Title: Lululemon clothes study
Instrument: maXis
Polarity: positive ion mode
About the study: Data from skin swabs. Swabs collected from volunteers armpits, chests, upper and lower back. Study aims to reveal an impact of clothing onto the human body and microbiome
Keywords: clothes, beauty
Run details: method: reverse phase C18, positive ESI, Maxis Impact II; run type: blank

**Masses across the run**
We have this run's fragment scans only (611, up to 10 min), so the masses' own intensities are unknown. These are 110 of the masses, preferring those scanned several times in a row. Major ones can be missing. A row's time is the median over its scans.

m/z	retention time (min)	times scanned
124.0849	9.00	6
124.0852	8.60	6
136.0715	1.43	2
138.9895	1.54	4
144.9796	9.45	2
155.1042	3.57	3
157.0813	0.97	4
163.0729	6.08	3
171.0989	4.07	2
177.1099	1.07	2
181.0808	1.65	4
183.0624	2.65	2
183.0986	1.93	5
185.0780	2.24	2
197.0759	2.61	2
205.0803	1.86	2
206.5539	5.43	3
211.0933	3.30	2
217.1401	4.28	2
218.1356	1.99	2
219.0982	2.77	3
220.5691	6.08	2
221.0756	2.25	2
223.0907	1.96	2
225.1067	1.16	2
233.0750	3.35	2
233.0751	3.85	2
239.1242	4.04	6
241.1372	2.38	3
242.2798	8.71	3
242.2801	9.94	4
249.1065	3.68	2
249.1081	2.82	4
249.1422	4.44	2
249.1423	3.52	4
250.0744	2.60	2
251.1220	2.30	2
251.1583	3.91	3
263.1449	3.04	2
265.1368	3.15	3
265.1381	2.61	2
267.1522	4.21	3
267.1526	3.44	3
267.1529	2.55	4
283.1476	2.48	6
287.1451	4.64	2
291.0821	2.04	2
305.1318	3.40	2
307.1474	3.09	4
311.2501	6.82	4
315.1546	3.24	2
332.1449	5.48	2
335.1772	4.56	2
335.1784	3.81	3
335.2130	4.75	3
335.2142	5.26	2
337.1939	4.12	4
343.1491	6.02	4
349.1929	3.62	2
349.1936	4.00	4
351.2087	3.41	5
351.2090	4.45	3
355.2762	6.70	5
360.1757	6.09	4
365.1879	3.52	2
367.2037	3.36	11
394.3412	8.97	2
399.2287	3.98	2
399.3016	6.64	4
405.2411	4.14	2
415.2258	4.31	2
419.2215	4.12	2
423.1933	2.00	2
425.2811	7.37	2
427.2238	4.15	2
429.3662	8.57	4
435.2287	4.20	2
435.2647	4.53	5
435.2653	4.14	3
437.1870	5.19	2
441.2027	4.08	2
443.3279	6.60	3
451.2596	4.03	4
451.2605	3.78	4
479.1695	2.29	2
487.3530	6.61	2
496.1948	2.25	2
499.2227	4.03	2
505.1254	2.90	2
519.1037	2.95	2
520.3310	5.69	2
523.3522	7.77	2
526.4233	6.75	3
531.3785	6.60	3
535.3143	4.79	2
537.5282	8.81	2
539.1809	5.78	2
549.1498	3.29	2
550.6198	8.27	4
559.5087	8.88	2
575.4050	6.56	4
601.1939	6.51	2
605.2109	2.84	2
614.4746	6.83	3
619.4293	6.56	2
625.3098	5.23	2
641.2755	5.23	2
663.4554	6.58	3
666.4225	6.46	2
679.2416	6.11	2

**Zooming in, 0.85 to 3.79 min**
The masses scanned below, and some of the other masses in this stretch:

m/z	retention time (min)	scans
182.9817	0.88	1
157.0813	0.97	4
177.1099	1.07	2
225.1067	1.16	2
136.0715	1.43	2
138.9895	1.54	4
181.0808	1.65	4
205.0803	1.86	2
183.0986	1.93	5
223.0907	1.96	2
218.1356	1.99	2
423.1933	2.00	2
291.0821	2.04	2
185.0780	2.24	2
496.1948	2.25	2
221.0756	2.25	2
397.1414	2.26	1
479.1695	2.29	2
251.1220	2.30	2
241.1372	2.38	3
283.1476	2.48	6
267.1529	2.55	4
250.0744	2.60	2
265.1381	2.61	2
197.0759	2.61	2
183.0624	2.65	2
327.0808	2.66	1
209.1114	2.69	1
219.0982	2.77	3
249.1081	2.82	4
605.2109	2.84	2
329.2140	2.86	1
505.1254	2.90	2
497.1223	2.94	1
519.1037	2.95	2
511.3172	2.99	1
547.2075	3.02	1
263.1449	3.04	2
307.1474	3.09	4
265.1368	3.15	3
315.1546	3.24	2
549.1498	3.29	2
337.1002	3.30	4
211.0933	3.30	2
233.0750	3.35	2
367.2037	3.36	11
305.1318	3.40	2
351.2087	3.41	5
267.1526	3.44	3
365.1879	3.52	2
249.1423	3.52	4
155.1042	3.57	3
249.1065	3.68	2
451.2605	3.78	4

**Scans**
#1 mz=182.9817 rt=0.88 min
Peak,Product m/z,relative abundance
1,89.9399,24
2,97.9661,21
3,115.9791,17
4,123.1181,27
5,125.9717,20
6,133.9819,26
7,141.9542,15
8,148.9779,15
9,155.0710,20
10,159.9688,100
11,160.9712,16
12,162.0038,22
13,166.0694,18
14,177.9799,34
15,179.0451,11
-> Reads as inorganic or metal-containing ion. A better scan would help confirm this. (p = 0.61)

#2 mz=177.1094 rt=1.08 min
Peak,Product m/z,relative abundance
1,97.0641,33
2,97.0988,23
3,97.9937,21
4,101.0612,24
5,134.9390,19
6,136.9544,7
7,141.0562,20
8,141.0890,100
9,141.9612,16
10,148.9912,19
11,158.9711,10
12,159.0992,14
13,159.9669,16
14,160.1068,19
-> Neutral losses: H2O to 159.0992, 2 H2O to 141.0890. No formula scored well. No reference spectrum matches.

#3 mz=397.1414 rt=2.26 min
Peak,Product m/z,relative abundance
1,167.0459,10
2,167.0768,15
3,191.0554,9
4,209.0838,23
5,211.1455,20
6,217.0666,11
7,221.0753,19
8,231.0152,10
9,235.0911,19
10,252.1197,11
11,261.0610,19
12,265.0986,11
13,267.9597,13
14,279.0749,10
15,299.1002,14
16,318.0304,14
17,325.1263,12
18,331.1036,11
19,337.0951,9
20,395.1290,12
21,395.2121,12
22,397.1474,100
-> Neutral losses: C5H8O4 to 265.0986, C6H10O5 to 235.0911. No formula scored well. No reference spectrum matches.

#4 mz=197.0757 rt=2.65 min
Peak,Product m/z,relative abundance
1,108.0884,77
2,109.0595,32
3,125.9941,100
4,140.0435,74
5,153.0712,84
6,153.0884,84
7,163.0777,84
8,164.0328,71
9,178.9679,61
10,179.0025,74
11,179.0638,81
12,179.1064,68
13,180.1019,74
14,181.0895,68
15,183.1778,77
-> Tentative composition C8H14NaO4+. Another ion of the same compound would help confirm this.

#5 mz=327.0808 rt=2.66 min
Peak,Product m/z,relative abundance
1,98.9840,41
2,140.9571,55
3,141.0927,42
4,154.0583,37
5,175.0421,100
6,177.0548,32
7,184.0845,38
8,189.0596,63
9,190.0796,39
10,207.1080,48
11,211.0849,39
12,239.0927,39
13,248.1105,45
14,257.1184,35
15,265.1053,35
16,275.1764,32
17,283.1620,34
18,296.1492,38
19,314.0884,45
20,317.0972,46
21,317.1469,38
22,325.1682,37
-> Small ions: 141.0927 C8H13O2+. No formula scored well. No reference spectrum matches.

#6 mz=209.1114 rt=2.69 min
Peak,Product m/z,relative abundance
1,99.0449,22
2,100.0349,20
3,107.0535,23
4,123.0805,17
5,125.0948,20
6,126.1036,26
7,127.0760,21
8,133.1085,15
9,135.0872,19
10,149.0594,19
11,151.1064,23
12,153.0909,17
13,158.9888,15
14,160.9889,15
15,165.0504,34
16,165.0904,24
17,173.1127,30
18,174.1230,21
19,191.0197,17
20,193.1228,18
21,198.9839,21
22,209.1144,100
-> Small ions: 151.1064 C5H15N2O3+. No formula scored well. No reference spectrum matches.

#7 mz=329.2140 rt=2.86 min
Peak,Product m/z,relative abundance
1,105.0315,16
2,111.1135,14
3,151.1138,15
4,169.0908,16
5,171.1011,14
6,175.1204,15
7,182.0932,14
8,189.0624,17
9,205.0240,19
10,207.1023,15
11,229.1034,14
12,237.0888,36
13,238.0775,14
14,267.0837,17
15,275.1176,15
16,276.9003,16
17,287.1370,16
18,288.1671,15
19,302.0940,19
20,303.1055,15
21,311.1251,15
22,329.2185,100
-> Tentative composition C15H29N4O4+. A better scan would help confirm this. Much of the strong signal is not assigned to this ion.

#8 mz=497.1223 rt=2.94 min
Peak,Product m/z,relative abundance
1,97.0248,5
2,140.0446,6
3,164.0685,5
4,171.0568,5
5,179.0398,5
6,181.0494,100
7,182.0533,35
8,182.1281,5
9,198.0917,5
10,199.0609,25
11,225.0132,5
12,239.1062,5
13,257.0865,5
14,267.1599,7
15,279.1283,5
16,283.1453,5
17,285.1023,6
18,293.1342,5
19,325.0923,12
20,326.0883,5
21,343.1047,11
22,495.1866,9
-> [M+H]+ of C22H24O13; a weak lead is COc1cc(C(=O)OCC2OC(Oc3cc(C(=O)O)ccc3O)C(O)C(O)C2O)cc(OC)c1O or something close to it. (p = 0.52). Class: Tannins. A better scan would help confirm this.
Fragment ions:
  181.0494 C9H9O4+
  199.0609 C9H11O5+
  239.1062 C16H15O2+
  257.0865 C8H17O9+
  325.0923 C15H17O8+
  343.1047 C15H19O9+

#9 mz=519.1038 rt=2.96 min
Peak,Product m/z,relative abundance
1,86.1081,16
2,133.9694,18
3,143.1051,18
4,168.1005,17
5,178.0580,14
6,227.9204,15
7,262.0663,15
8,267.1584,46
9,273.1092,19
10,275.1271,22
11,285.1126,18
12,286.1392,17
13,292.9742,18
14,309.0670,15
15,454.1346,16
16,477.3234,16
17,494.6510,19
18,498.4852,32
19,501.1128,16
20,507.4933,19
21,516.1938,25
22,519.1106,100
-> Comes out with scan 8, and together they fit one molecule, C22H24O13, as [M+H]+ there and [M+Na]+ here. The ion is then C22H24NaO13+.

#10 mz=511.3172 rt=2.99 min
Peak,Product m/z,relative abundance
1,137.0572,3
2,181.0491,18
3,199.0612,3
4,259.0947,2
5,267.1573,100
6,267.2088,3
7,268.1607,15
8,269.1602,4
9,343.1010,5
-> Tentative composition C26H48NaO8+. A better scan would help confirm this. (p = 0.86).
Fragment ions:
  269.1602 C11H25O7+

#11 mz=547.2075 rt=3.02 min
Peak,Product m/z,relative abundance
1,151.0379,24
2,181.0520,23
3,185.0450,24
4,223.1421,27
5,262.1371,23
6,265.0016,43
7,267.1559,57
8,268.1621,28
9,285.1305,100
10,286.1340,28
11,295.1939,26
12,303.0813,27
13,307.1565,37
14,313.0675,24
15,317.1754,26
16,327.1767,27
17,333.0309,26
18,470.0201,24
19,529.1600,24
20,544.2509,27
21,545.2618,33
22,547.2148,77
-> Tentative composition C26H36NaO11+. Another ion of the same compound would help confirm this. (p = 0.50).
Fragment ions:
  185.0450 C8H9O5+
  267.1559 C13H24NaO4+
  295.1939 C17H27O4+
  303.0813 C14H16NaO6+
  307.1565 C17H23O5+
  313.0675 C15H14NaO6+
  547.2148 C26H36NaO11+ precursor

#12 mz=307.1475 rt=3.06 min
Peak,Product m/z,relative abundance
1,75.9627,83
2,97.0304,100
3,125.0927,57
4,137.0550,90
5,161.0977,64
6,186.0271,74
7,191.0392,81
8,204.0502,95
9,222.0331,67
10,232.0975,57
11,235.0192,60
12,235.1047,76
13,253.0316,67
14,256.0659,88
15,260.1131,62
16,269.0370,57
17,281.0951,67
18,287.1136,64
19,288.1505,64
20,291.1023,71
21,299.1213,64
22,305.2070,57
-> Tentative composition C15H24NaO5+. Another ion of the same compound would help confirm this.

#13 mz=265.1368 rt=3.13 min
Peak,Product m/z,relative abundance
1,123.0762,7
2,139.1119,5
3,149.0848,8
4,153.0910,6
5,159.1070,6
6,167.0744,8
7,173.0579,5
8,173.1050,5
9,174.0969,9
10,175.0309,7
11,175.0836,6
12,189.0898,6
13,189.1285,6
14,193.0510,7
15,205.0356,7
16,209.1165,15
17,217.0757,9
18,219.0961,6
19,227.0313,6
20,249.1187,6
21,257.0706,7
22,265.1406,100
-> Neutral losses: C2H6O to 219.0961. No formula scored well. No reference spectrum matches.

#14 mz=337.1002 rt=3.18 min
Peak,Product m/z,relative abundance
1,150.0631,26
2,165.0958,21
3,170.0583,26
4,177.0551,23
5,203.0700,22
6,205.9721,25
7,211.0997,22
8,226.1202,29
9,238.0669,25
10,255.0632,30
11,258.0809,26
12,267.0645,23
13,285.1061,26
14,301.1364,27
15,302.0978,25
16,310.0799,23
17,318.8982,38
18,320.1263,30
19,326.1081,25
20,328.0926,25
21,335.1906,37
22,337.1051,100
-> Tentative composition C18H18NaO5+. Another ion of the same compound would help confirm this. Much of the strong signal is not assigned to this ion.

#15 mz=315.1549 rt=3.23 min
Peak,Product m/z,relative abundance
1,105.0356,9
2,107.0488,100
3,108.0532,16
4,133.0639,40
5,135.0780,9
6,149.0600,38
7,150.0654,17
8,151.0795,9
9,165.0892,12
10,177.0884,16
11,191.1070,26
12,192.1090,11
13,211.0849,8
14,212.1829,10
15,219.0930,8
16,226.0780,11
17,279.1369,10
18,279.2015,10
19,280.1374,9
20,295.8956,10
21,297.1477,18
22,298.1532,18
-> Likely formula C19H22O4 ([M+H]+, ion C19H23O4+). A better scan would help confirm this. (p = 0.77).
Fragment ions:
  107.0488 C7H7O+
  133.0639 C9H9O+
  149.0600 C9H9O2+
  165.0892 C10H13O2+
  191.1070 C12H15O2+
  279.1369 C19H19O2+
  297.1477 C19H21O3+

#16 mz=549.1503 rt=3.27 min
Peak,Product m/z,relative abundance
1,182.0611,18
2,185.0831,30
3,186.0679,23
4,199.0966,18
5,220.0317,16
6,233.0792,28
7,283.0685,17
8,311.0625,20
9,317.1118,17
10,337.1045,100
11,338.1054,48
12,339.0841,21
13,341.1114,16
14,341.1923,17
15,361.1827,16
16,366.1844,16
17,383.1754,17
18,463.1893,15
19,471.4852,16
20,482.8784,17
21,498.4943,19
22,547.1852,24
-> Tentative composition C24H30NaO13+. Another ion of the same compound would help confirm this. (p = 0.68).
Fragment ions:
  185.0831 C9H13O4+
  199.0966 C10H15O4+
  283.0685 C9H15O10+
  311.0625 C10H15O11+
  337.1045 C18H18NaO5+
  339.0841 C17H16NaO6+

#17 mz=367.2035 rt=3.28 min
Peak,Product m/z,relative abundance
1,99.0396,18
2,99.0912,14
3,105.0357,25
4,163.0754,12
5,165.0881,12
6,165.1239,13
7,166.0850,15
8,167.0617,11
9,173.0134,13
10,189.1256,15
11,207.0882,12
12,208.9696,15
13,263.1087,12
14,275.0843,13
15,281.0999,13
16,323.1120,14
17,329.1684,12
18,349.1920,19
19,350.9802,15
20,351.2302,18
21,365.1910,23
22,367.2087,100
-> Neutral losses: H2O to 349.1920. Small ions: 99.0912 C5H11N2+. No formula scored well. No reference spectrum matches.

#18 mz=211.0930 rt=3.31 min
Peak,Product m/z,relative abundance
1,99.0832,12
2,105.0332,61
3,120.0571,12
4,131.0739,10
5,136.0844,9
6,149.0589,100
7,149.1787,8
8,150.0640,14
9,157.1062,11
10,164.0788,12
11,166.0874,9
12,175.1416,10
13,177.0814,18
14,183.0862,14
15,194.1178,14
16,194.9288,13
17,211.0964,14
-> No formula scored well. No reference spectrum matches.

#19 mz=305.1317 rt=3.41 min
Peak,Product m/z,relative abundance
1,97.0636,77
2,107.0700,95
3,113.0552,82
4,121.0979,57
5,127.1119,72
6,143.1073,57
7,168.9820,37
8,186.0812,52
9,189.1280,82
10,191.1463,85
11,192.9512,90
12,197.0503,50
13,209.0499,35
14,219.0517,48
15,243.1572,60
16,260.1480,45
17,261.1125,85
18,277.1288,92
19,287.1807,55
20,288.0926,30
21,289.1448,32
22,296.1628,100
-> Tentative composition C15H22NaO5+. Another ion of the same compound would help confirm this.

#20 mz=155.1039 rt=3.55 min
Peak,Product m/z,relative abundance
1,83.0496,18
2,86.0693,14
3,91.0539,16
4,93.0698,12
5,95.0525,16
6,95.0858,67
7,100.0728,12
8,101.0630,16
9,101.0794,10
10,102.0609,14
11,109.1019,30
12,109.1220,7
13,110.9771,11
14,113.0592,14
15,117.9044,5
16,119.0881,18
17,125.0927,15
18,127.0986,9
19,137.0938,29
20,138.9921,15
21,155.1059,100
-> Neutral losses: H2O to 137.0938, CH2O to 125.0927. No formula scored well. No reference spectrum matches.

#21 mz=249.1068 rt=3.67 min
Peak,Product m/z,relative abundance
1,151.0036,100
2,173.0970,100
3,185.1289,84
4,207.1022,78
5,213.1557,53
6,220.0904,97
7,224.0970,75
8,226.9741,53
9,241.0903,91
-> Tentative composition C12H18NaO4+. Another ion of the same compound would help confirm this.

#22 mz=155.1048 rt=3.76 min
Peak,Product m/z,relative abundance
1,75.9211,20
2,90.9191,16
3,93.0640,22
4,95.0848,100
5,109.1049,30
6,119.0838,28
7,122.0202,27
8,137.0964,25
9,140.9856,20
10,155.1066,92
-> Likely formula C9H14O2 ([M+H]+, ion C9H15O2+). A better scan would help confirm this. (p = 0.79).
Fragment ions:
  95.0848 C7H11+
  119.0838 C9H11+
  137.0964 C9H13O+
  155.1066 C9H15O2+ precursor
Candidates for C9H14O2 [M+H]+, with the chance of each:
  5-pent-1-enyloxolan-2-one, CCCC=CC1CCC(=O)O1 (0.04)
  (2-Hydroxymethyl-cyclohexyl)-acetic acid lactone, O=C1CC2CCCCC2CO1 (0.03)
  Godecke, O=C1CC2(CCCCC2)CO1 (0.03)
  none of these (0.90)

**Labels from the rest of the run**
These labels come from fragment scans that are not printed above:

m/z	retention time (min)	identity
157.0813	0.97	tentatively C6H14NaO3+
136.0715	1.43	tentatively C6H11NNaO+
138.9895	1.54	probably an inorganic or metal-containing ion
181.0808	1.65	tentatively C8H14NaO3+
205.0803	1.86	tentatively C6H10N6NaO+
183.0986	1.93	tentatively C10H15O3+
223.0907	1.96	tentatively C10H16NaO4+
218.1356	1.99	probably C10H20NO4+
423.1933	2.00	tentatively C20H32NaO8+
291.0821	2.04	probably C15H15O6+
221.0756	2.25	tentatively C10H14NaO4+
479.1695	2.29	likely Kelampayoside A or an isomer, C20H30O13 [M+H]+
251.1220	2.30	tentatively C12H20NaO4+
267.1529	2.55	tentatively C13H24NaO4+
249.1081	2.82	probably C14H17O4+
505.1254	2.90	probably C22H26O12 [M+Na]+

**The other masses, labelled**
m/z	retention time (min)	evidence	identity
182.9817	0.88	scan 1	probably an inorganic or metal-containing ion
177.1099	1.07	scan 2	unknown
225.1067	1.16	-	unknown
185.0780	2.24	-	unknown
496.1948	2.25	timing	probably [M+NH4]+ of the molecule that gives 479.1695 (likely Kelampayoside A or an isomer)
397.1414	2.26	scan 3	unknown
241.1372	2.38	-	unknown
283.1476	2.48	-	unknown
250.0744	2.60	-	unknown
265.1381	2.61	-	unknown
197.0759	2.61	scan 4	tentatively C8H14NaO4+
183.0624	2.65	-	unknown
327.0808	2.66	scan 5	unknown
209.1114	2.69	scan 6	unknown
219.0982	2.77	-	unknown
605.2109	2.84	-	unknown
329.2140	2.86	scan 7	tentatively C15H29N4O4+ (the spectrum may be mixed)
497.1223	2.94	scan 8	tentatively COc1cc(C(=O)OCC2OC(Oc3cc(C(=O)O)ccc3O)C(O)C(O)C2O)cc(OC)c1O or an isomer, C22H24O13 [M+H]+
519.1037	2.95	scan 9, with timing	probably [M+Na]+ of the molecule that gives 497.1223 (C22H24O13)
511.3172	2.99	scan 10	tentatively C26H48NaO8+
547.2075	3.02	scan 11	tentatively C26H36NaO11+
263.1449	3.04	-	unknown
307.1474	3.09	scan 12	tentatively C15H24NaO5+
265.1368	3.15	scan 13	unknown
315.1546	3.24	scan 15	probably C19H22O4 [M+H]+
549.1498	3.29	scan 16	tentatively C24H30NaO13+
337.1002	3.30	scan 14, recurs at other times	tentatively C18H18NaO5+ (the spectrum may be mixed) (perhaps background, or a peak's tail)
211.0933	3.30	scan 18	unknown
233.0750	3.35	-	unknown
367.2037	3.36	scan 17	unknown
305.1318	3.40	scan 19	tentatively C15H22NaO5+
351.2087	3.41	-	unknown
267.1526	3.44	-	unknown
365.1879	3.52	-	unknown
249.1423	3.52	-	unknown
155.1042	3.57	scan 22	probably C9H14O2 [M+H]+
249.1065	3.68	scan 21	tentatively C12H18NaO4+
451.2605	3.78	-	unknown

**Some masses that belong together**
- At 2.29 min, 2 masses probably come from one molecule, likely Kelampayoside A or an isomer (C20H30O13): 479.1695 [M+H]+ and 496.1948 [M+NH4]+.
- At 2.94 min, 2 masses probably come from one molecule, tentatively COc1cc(C(=O)OCC2OC(Oc3cc(C(=O)O)ccc3O)C(O)C(O)C2O)cc(OC)c1O or an isomer (C22H24O13): 497.1223 [M+H]+ and 519.1037 [M+Na]+.